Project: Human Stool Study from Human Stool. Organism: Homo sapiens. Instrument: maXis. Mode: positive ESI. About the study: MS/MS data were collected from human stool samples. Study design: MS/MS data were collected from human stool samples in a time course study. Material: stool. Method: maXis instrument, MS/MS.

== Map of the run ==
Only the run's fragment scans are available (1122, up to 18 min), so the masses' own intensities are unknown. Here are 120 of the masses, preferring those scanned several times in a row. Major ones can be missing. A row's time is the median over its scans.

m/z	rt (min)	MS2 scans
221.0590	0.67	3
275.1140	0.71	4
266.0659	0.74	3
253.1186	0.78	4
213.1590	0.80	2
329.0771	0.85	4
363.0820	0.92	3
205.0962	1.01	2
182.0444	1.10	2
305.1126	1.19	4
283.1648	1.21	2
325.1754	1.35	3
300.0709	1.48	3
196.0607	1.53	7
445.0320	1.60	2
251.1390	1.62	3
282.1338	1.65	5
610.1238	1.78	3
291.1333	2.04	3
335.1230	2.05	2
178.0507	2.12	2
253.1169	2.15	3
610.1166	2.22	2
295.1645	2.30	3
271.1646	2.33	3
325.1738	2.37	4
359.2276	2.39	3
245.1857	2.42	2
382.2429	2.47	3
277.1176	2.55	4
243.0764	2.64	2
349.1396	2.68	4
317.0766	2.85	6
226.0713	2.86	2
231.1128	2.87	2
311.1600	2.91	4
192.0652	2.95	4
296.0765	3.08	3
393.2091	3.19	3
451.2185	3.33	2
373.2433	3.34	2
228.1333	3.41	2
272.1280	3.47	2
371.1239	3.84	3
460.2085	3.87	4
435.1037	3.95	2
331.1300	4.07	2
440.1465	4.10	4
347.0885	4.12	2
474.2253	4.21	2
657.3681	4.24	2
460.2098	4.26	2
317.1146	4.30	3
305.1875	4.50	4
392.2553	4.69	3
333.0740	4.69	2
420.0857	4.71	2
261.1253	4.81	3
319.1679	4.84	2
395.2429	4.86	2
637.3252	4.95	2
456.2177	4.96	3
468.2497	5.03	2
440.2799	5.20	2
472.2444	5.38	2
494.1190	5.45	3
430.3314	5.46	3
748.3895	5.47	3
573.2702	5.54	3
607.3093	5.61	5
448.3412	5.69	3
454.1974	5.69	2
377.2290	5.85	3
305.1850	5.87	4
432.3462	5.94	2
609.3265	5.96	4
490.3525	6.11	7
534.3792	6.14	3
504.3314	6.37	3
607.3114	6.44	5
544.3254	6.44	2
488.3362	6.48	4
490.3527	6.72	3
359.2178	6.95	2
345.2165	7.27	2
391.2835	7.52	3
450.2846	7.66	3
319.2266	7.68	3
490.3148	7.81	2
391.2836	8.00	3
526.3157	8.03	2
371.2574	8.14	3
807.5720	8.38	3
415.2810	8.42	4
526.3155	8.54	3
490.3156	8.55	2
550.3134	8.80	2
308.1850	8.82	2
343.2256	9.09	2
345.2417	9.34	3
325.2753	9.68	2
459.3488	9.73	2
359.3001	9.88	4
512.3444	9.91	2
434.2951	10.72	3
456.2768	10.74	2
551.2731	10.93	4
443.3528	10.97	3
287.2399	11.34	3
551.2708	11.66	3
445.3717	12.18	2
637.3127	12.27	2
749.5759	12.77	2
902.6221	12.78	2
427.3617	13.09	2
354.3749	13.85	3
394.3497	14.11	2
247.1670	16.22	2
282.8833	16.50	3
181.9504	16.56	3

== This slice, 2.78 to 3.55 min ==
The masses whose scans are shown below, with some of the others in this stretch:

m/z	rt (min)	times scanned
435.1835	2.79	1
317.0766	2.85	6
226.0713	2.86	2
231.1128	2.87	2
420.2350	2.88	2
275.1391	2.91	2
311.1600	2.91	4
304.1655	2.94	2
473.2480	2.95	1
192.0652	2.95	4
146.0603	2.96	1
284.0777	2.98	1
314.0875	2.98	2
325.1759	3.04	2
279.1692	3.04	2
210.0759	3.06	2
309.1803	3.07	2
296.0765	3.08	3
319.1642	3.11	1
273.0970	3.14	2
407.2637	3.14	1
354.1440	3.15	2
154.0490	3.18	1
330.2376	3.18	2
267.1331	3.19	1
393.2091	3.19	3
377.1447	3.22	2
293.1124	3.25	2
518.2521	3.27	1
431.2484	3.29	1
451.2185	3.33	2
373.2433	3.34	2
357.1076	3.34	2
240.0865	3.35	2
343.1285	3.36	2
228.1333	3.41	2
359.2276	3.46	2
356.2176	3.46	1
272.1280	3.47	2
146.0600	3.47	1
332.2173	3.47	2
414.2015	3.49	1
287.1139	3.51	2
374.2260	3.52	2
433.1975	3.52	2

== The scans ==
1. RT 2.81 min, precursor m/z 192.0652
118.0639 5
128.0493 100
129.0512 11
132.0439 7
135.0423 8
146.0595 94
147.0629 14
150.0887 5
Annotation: [M+H]+ of C10H9NO3. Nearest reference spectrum (2-oxo-2,3-dihydro-1H-indol-3-yl)acetic acid, O=C(O)CC1C(O)=Nc2ccccc21; the fit is partial, so an isomer is as likely. Ambiguous: 2-oxo-1,2,3,4-tetrahydroquinoline-4-carboxylic acid (O=C1CC(C(=O)O)c2ccccc2N1) fits too. (Organoheterocyclic compounds / Indoles and derivatives).
Fragment ions: m/z 146.0595 C9H8NO+ | m/z 132.0439 C8H6NO+ | m/z 128.0493 C9H6N+ | m/z 118.0639 C8H8N+

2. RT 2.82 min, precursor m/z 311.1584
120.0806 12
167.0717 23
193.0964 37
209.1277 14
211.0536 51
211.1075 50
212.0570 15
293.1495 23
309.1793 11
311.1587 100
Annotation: Neutral losses: H2O to 293.1495. Low-mass fragments fit 120.0806 C8H10N+.

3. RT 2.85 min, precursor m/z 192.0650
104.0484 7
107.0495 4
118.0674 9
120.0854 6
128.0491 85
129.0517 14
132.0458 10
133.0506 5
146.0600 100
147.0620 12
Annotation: [M+H]+ of C10H9NO3, probably (2-oxo-2,3-dihydro-1H-indol-3-yl)acetic acid, O=C(O)CC1C(O)=Nc2ccccc21. Estimated probability 0.86. Class: Indoles and derivatives.
Structure candidates for C10H9NO3 [M+H]+, most likely first: (2-oxo-2,3-dihydro-1H-indol-3-yl)acetic acid, O=C(O)CC1C(O)=Nc2ccccc21, p=86% | other, p=14%
Fragment ions: m/z 146.0600 C9H8NO+ | m/z 128.0491 C9H6N+ | m/z 107.0495 C7H7O+ | m/z 104.0484 C7H6N+

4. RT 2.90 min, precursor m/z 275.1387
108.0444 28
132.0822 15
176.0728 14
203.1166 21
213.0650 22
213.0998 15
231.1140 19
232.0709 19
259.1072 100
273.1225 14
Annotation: Tentative composition C15H19N2O3+. Estimated probability 0.54.
Fragment ions: m/z 259.1072 C14H15N2O3+ | m/z 231.1140 C13H15N2O2+ | m/z 213.0998 C13H13N2O+ | m/z 213.0650 C12H9N2O2+ | m/z 203.1166 C12H15N2O+ | m/z 108.0444 C6H6NO+

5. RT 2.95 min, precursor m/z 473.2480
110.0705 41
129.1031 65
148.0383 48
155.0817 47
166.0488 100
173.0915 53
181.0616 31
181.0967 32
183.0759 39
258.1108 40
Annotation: Low-mass fragments fit 129.1031 C6H13N2O+.

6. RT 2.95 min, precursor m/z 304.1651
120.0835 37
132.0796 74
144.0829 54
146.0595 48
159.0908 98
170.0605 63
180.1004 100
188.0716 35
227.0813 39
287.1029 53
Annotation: Likely formula C16H21N3O3 ([M+H]+, ion C16H22N3O3+). Estimated probability 0.79. Class: Carboxylic acids and derivatives.
Structure candidates for C16H21N3O3 [M+H]+, most likely first: tryptophylvaline, CC(C)C(NC(=O)C(N)Cc1c[nH]c2ccccc12)C(=O)O, p=19% | Val-trp, CC(C)C(N)C(=O)NC(Cc1c[nH]c2ccccc12)C(=O)O, p=15% | 2-(2-aminopentanoylamino)-3-(1H-indol-3-yl)propanoic acid, CCCC(N)C(=O)NC(Cc1c[nH]c2ccccc12)C(=O)O, p=5% | other, p=61%
Fragment ions: m/z 227.0813 C13H11N2O2+ | m/z 188.0716 C11H10NO2+ | m/z 180.1004 C10H14NO2+ | m/z 170.0605 C11H8NO+ | m/z 159.0908 C10H11N2+ | m/z 146.0595 C9H8NO+ | m/z 132.0796 C9H10N+

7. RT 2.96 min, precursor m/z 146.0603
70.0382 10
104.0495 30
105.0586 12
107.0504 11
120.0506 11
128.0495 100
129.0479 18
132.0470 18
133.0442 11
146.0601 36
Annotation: Composition C9H8NO+; not identified further. Possibly formed in the source. Estimated probability 0.98.
Fragment ions: m/z 146.0601 precursor | m/z 128.0495 C9H6N+ | m/z 104.0495 C7H6N+

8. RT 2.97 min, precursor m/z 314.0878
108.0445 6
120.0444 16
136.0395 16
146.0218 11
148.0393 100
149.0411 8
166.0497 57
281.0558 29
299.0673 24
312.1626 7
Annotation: Likely formula C13H15NO8 ([M+H]+, ion C13H16NO8+). Estimated probability 0.97.
Structure candidates for C13H15NO8 [M+H]+, most likely first: CC(O)(CC(Nc1cc(C(=O)O)ccc1O)C(=O)O)C(=O)O, p=17% | O=CC(O)C(O)C(O)C(=O)CNc1c(O)cccc1C(=O)O (in silico), p=3% | other, p=80%
Fragment ions: m/z 166.0497 C8H8NO3+ | m/z 148.0393 C8H6NO2+ | m/z 136.0395 C7H6NO2+ | m/z 120.0444 C7H6NO+ | m/z 108.0445 C6H6NO+

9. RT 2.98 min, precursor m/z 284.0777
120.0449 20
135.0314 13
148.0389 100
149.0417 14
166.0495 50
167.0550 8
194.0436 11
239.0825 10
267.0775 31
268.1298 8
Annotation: Likely formula C12H13NO7 ([M+H]+, ion C12H14NO7+). Estimated probability 0.94.
Fragment ions: m/z 194.0436 C9H8NO4+ | m/z 166.0495 C8H8NO3+ | m/z 148.0389 C8H6NO2+ | m/z 120.0449 C7H6NO+

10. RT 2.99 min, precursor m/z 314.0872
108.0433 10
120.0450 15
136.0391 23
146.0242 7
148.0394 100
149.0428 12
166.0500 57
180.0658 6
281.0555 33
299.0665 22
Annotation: Likely formula C13H15NO8 ([M+H]+, ion C13H16NO8+). Estimated probability 0.98.
Structure candidates for C13H15NO8 [M+H]+, most likely first: CC(O)(CC(Nc1cc(C(=O)O)ccc1O)C(=O)O)C(=O)O, p=18% | O=CC(O)C(O)C(O)C(=O)CNc1c(O)cccc1C(=O)O (in silico), p=3% | other, p=79%
Fragment ions: m/z 180.0658 C9H10NO3+ | m/z 166.0500 C8H8NO3+ | m/z 148.0394 C8H6NO2+ | m/z 136.0391 C7H6NO2+ | m/z 120.0450 C7H6NO+ | m/z 108.0433 C6H6NO+

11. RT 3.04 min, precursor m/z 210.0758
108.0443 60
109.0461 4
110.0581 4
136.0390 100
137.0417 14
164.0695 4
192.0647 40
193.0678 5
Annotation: [M+H]+ of C10H11NO4, probably 2-hydroxy-5-(propanoylamino)benzoic acid, CCC(=O)Nc1ccc(O)c(C(=O)O)c1. Estimated probability 0.78. Class: Benzene and substituted derivatives.
Structure candidates for C10H11NO4 [M+H]+, most likely first: 2-hydroxy-5-(propanoylamino)benzoic acid, CCC(=O)Nc1ccc(O)c(C(=O)O)c1, p=78% | other, p=22%
Fragment ions: m/z 192.0647 C10H10NO3+ | m/z 164.0695 C9H10NO2+ | m/z 136.0390 C7H6NO2+ | m/z 108.0443 C6H6NO+

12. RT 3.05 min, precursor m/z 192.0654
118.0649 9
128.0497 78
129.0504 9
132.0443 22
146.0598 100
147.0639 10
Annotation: Putatively (2-oxo-2,3-dihydro-1H-indol-3-yl)acetic acid (C10H9NO3, [M+H]+): c1cccc2c1C(CC(=O)O)C(O)=N2.
Fragment ions: m/z 146.0598 C9H8NO+ | m/z 132.0443 C8H6NO+ | m/z 128.0497 C9H6N+ | m/z 118.0649 C8H8N+

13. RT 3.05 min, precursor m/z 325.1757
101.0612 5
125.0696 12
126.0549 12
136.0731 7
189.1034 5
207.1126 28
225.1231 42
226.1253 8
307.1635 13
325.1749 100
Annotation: Neutral losses: H2O to 307.1635.

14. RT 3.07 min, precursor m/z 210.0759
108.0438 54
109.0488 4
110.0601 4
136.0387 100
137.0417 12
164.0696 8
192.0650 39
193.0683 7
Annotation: Composition C10H12NO4+; not identified further. Estimated probability 1.00. Class: Benzene and substituted derivatives.
Fragment ions: m/z 192.0650 C10H10NO3+ | m/z 164.0696 C9H10NO2+ | m/z 136.0387 C7H6NO2+ | m/z 110.0601 C6H8NO+ | m/z 108.0438 C6H6NO+

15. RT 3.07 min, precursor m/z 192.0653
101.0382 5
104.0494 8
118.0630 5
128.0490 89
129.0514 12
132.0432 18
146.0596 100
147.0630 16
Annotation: Level 2: (2-oxo-2,3-dihydro-1H-indol-3-yl)acetic acid | C10H9NO3 | [M+H]+ | O=C(O)CC1C(O)=Nc2ccccc21.
Fragment ions: m/z 146.0596 C9H8NO+ | m/z 132.0432 C8H6NO+ | m/z 128.0490 C9H6N+ | m/z 104.0494 C7H6N+ | m/z 101.0382 C8H5+

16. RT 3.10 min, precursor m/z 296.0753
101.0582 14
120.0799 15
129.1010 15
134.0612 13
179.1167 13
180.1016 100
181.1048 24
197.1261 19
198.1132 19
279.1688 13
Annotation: No confident match or formula.

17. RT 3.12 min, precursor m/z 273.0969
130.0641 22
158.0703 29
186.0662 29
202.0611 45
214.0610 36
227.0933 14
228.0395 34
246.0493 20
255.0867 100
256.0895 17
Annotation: Likely formula C13H12N4O3 ([M+H]+, ion C13H13N4O3+). Estimated probability 0.91.
Fragment ions: m/z 255.0867 C13H11N4O2+ | m/z 228.0395 C11H6N3O3+ | m/z 227.0933 C12H11N4O+ | m/z 214.0610 C11H8N3O2+ | m/z 202.0611 C10H8N3O2+ | m/z 186.0662 C10H8N3O+ | m/z 158.0703 C9H8N3+ | m/z 130.0641 C9H8N+

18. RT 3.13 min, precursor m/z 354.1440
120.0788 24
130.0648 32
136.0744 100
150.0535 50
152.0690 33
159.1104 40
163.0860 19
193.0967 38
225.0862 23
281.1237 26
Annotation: Likely formula C19H19N3O4 ([M+H]+, ion C19H20N3O4+). This scan alone may not settle the call. Estimated probability 0.80.
Structure candidates for C19H19N3O4 [M+H]+, most likely first: Cc1ncc(CO)c(C2NC(C(=O)O)Cc3c2[nH]c2ccccc32)c1O, p=33% | Cc1ncc(CO)c(C=NC(Cc2c[nH]c3ccccc23)C(=O)O)c1O, p=7% | other, p=60%
Fragment ions: m/z 225.0862 C10H13N2O4+ | m/z 193.0967 C10H13N2O2+ | m/z 163.0860 C9H11N2O+ | m/z 152.0690 C8H10NO2+ | m/z 150.0535 C8H8NO2+ | m/z 136.0744 C8H10NO+ | m/z 130.0648 C9H8N+

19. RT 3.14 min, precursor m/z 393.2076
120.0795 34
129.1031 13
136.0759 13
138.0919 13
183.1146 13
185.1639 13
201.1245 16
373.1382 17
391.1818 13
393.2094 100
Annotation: Low-mass fragments fit 138.0919 C8H12NO+, 129.1031 C6H13N2O+.

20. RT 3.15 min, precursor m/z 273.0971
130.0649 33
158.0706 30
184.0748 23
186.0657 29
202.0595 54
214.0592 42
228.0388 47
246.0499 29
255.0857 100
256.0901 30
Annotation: Likely formula C13H12N4O3 ([M+H]+, ion C13H13N4O3+). Estimated probability 0.92.
Fragment ions: m/z 255.0857 C13H11N4O2+ | m/z 228.0388 C11H6N3O3+ | m/z 214.0592 C11H8N3O2+ | m/z 202.0595 C10H8N3O2+ | m/z 186.0657 C10H8N3O+ | m/z 184.0748 C12H10NO+ | m/z 158.0706 C9H8N3+ | m/z 130.0649 C9H8N+

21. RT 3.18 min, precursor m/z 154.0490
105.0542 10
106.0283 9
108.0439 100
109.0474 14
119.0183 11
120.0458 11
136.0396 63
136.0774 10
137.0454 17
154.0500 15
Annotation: Likely formula C7H7NO3 ([M+H]+, ion C7H8NO3+). This scan alone may not settle the call. Estimated probability 0.85.
Fragment ions: m/z 154.0500 precursor | m/z 136.0396 C7H6NO2+ | m/z 108.0439 C6H6NO+ | m/z 106.0283 C6H4NO+

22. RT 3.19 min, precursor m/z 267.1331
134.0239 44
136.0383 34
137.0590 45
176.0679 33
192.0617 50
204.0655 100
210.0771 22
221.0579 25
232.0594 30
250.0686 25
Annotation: Tentative composition C13H19N2O4+. Estimated probability 0.70.
Fragment ions: m/z 210.0771 C10H12NO4+ | m/z 204.0655 C11H10NO3+ | m/z 137.0590 C8H9O2+ | m/z 136.0383 C7H6NO2+ | m/z 134.0239 C7H4NO2+

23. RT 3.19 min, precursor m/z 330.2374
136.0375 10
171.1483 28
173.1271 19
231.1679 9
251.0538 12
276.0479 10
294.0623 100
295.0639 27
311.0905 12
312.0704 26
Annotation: Tentative composition C16H32N3O4+. This scan alone may not settle the call. Some main peaks are unassigned, so the spectrum may be mixed.

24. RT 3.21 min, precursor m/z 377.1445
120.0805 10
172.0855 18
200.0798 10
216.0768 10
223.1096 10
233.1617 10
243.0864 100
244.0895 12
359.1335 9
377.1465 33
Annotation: [M+H]+ of C17H20N4O6, probably Riboflavin, Cc1cc2nc3c(=O)[nH]c(=O)nc-3n(CC(O)C(O)C(O)CO)c2cc1C. Estimated probability 0.86. Class: Pteridines and derivatives.
Structure candidates for C17H20N4O6 [M+H]+, most likely first: Riboflavin, Cc1cc2nc3c(=O)[nH]c(=O)nc-3n(CC(O)C(O)C(O)CO)c2cc1C, p=86% | other, p=14%
Fragment ions: m/z 377.1465 precursor | m/z 359.1335 C17H19N4O5+ | m/z 216.0768 C11H10N3O2+ | m/z 200.0798 C11H10N3O+ | m/z 172.0855 C10H10N3+ | m/z 120.0805 C8H10N+

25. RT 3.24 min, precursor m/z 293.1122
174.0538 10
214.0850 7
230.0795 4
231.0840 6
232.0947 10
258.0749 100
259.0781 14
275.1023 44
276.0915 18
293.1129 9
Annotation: Composition C14H17N2O5+; not identified further. Estimated probability 1.00.
Fragment ions: m/z 293.1129 precursor | m/z 275.1023 C14H15N2O4+ | m/z 258.0749 C14H12NO4+ | m/z 232.0947 C13H14NO3+ | m/z 230.0795 C13H12NO3+ | m/z 214.0850 C13H12NO2+ | m/z 174.0538 C10H8NO2+

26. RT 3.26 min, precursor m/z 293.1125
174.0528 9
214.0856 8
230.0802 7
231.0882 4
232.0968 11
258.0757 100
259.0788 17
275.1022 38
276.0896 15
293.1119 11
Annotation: Composition C14H17N2O5+; not identified further. Estimated probability 1.00.
Fragment ions: m/z 293.1119 precursor | m/z 275.1022 C14H15N2O4+ | m/z 258.0757 C14H12NO4+ | m/z 232.0968 C13H14NO3+ | m/z 230.0802 C13H12NO3+ | m/z 214.0856 C13H12NO2+

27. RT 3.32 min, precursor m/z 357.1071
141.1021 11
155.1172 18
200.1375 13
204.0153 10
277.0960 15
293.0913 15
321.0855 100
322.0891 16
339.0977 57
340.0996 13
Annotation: Likely formula C18H16N2O6 ([M+H]+, ion C18H17N2O6+). Estimated probability 0.91.
Structure candidates for C18H16N2O6 [M+H]+, most likely first: minocromil, CCCc1c2nc(C(=O)O)cc(NC)c2cc2c(=O)cc(C(=O)O)oc12, p=6% | CC1(C)C=Cc2cc(-c3c(C(=O)O)c(N)[nH]c(=O)c3C(=O)O)ccc2O1, p=3% | CCCCc1cc2c(=O)cc(C(=O)O)[nH]c2c2c(=O)cc(C(=O)O)[nH]c12, p=3% | other, p=88%
Fragment ions: m/z 339.0977 C18H15N2O5+ | m/z 321.0855 C18H13N2O4+ | m/z 293.0913 C17H13N2O3+ | m/z 277.0960 C17H13N2O2+

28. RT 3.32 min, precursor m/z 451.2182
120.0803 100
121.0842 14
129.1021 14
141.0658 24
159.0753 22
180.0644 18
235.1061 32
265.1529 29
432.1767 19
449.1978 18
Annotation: Low-mass fragments fit 120.0803 C8H10N+.

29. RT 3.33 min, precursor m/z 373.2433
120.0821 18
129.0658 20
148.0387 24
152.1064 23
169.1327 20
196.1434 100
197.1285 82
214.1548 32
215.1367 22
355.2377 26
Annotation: Tentative composition C17H33N4O5+. Estimated probability 0.59.
Structure candidates for C17H32N4O5 [M+H]+, most likely first: Gln-Ile-Ile, CCC(C)C(NC(=O)C(NC(=O)C(N)CCC(N)=O)C(C)CC)C(=O)O, p=5% | Gln-Ile-Leu, CCC(C)C(NC(=O)C(N)CCC(N)=O)C(=O)NC(CC(C)C)C(=O)O, p=5% | Leu-Gln-Ile, CCC(C)C(NC(=O)C(CCC(N)=O)NC(=O)C(N)CC(C)C)C(=O)O, p=3% | other, p=87%
Fragment ions: m/z 215.1367 C10H19N2O3+ | m/z 214.1548 C10H20N3O2+ | m/z 197.1285 C10H17N2O2+ | m/z 196.1434 C10H18N3O+ | m/z 169.1327 C9H17N2O+ | m/z 152.1064 C9H14NO+ | m/z 148.0387 C8H6NO2+ | m/z 129.0658 C5H9N2O2+

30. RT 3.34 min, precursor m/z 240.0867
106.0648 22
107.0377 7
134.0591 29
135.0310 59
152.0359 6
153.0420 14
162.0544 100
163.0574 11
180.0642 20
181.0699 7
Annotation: Likely formula C11H13NO5 ([M+H]+, ion C11H14NO5+). Estimated probability 0.97. Class: Carboxylic acids and derivatives.
Fragment ions: m/z 180.0642 C9H10NO3+ | m/z 162.0544 C9H8NO2+ | m/z 134.0591 C8H8NO+ | m/z 106.0648 C7H8N+

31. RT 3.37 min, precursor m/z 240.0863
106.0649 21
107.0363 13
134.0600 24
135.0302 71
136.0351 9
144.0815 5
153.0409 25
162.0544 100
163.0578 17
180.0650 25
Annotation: Likely formula C11H13NO5 ([M+H]+, ion C11H14NO5+). Estimated probability 0.98. Class: Carboxylic acids and derivatives.
Fragment ions: m/z 180.0650 C9H10NO3+ | m/z 162.0544 C9H8NO2+ | m/z 144.0815 C10H10N+ | m/z 134.0600 C8H8NO+ | m/z 106.0649 C7H8N+

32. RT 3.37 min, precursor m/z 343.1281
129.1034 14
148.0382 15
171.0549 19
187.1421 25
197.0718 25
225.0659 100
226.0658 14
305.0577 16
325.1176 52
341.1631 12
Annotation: Tentative composition C18H19N2O5+. Estimated probability 0.58.
Fragment ions: m/z 325.1176 C18H17N2O4+ | m/z 225.0659 C13H9N2O2+ | m/z 197.0718 C12H9N2O+ | m/z 171.0549 C10H7N2O+ | m/z 148.0382 C8H6NO2+

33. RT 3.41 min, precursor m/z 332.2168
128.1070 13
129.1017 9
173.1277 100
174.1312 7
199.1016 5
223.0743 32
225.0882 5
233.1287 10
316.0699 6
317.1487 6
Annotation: Likely formula C15H29N3O5 ([M+H]+, ion C15H30N3O5+). Estimated probability 0.76.
Structure candidates for C15H29N3O5 [M+H]+, most likely first: Ser-Ile-Ile, CCC(C)C(NC(=O)C(NC(=O)C(N)CO)C(C)CC)C(=O)O, p=14% | Ser-Leu-Leu, CC(C)CC(NC(=O)C(CC(C)C)NC(=O)C(N)CO)C(=O)O, p=14% | Thr-Val-Leu, CC(C)CC(NC(=O)C(NC(=O)C(N)C(C)O)C(C)C)C(=O)O, p=12% | Ser-Ile-Leu, CCC(C)C(NC(=O)C(N)CO)C(=O)NC(CC(C)C)C(=O)O, p=8% | Ser-Leu-Ile, CCC(C)C(NC(=O)C(CC(C)C)NC(=O)C(N)CO)C(=O)O, p=7% | other, p=45%
Fragment ions: m/z 233.1287 C13H17N2O2+ | m/z 173.1277 C8H17N2O2+ | m/z 129.1017 C6H13N2O+ | m/z 128.1070 C7H14NO+

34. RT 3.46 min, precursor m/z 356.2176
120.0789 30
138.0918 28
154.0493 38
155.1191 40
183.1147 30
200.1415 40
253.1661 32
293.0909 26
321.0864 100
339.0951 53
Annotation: Tentative composition C17H30N3O5+. This ion alone may not settle the call.

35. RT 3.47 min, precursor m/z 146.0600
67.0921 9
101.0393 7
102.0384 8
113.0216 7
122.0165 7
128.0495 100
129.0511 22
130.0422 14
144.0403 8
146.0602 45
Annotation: Composition C9H8NO+; not identified further. Estimated probability 0.96. Class: Isoquinolines and derivatives. This scan alone may not settle the call.
Fragment ions: m/z 146.0602 precursor | m/z 128.0495 C9H6N+ | m/z 101.0393 C8H5+

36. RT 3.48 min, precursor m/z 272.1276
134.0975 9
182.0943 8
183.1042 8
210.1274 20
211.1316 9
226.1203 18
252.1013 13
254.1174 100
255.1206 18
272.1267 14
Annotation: Likely formula C16H17NO3 ([M+H]+, ion C16H18NO3+). Estimated probability 0.81.
Fragment ions: m/z 272.1267 precursor | m/z 254.1174 C16H16NO2+ | m/z 226.1203 C15H16NO+ | m/z 210.1274 C15H16N+ | m/z 182.0943 C13H12N+

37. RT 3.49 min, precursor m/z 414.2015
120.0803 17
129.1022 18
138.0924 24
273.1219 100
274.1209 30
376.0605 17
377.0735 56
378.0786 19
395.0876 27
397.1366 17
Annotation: Low-mass fragments fit 120.0803 C8H10N+.

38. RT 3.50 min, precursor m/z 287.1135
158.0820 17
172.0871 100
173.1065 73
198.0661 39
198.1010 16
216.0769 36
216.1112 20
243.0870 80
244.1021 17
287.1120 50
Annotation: [M+H]+ of C14H14N4O3, probably 10-(2-hydroxyethyl)-7,8-dimethylbenzo[g]pteridine-2,4-dione, Cc1cc2nc3c(=O)[nH]c(=O)nc-3n(CCO)c2cc1C. Estimated probability 0.75. Class: Pteridines and derivatives.
Structure candidates for C14H14N4O3 [M+H]+, most likely first: 10-(2-hydroxyethyl)-7,8-dimethylbenzo[g]pteridine-2,4-dione, Cc1cc2nc3c(=O)[nH]c(=O)nc-3n(CCO)c2cc1C, p=75% | other, p=25%
Fragment ions: m/z 287.1120 precursor | m/z 243.0870 C12H11N4O2+ | m/z 216.1112 C12H14N3O+ | m/z 216.0769 C11H10N3O2+ | m/z 198.1010 C12H12N3+ | m/z 198.0661 C11H8N3O+ | m/z 173.1065 C11H13N2+ | m/z 172.0871 C10H10N3+

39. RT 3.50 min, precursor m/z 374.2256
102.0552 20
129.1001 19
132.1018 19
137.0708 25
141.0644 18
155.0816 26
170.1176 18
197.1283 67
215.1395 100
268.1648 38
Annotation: Likely formula C17H31N3O6 ([M+H]+, ion C17H32N3O6+). Estimated probability 0.84.
Fragment ions: m/z 268.1648 C13H22N3O3+ | m/z 215.1395 C10H19N2O3+ | m/z 197.1283 C10H17N2O2+ | m/z 170.1176 C9H16NO2+ | m/z 155.0816 C7H11N2O2+ | m/z 141.0644 C6H9N2O2+ | m/z 137.0708 C7H9N2O+ | m/z 132.1018 C6H14NO2+ | m/z 102.0552 C4H8NO2+

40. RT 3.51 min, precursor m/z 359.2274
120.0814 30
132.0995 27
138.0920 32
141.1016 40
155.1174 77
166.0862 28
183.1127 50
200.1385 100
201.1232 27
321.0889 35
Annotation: Tentatively Asn-Ile-Leu, CCC(C)C(NC(=O)C(N)CC(N)=O)C(=O)NC(CC(C)C)C(=O)O or a related isomer (C16H30N4O5, [M+H]+). Estimated probability 0.51. Class: Polypeptides.
Fragment ions: m/z 201.1232 C9H17N2O3+ | m/z 200.1385 C9H18N3O2+ | m/z 183.1127 C9H15N2O2+ | m/z 166.0862 C9H12NO2+ | m/z 155.1174 C8H15N2O+ | m/z 141.1016 C7H13N2O+ | m/z 138.0920 C8H12NO+ | m/z 120.0814 C8H10N+

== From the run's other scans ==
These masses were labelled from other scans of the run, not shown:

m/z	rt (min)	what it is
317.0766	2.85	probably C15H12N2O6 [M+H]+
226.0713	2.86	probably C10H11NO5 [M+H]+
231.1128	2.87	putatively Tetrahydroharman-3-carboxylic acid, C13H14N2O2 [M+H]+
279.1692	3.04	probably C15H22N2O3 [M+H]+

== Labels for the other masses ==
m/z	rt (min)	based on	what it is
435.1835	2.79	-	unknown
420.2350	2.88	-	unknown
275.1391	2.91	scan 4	tentatively C15H19N2O3+
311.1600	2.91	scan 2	unknown
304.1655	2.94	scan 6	probably C16H21N3O3 [M+H]+
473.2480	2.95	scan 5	unknown
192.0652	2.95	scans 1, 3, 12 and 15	likely (2-oxo-2,3-dihydro-1H-indol-3-yl)acetic acid, C10H9NO3 [M+H]+
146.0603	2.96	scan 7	C9H8NO+
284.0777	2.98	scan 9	probably C12H13NO7 [M+H]+
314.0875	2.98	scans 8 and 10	probably C13H15NO8 [M+H]+
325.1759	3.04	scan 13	unknown
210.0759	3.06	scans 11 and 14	likely 2-hydroxy-5-(propanoylamino)benzoic acid, C10H11NO4 [M+H]+
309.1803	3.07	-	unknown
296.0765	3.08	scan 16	unknown
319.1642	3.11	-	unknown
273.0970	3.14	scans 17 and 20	probably C13H12N4O3 [M+H]+
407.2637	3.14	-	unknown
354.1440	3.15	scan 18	probably C19H19N3O4 [M+H]+
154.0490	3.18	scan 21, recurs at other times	probably C7H7NO3 [M+H]+ (perhaps background, or a peak's tail)
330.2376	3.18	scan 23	tentatively C16H32N3O4+ (the spectrum may be mixed)
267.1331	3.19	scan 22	tentatively C13H19N2O4+
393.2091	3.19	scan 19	unknown
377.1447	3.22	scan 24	likely Riboflavin, C17H20N4O6 [M+H]+
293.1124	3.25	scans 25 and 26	C14H17N2O5+
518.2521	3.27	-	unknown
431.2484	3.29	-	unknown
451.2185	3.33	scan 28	unknown
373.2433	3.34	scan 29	tentatively C17H33N4O5+
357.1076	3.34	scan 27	probably C18H16N2O6 [M+H]+
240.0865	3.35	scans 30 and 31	probably C11H13NO5 [M+H]+
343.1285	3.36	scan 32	tentatively C18H19N2O5+
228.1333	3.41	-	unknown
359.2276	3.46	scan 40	tentatively Asn-Ile-Leu or an isomer, C16H30N4O5 [M+H]+
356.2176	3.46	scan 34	tentatively C17H30N3O5+
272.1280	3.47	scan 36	probably C16H17NO3 [M+H]+
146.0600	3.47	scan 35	probably C9H8NO+
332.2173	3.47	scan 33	probably C15H29N3O5 [M+H]+
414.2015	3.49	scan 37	unknown
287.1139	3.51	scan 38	likely 10-(2-hydroxyethyl)-7,8-dimethylbenzo[g]pteridine-2,4-dione, C14H14N4O3 [M+H]+
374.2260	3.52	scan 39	probably C17H31N3O6 [M+H]+
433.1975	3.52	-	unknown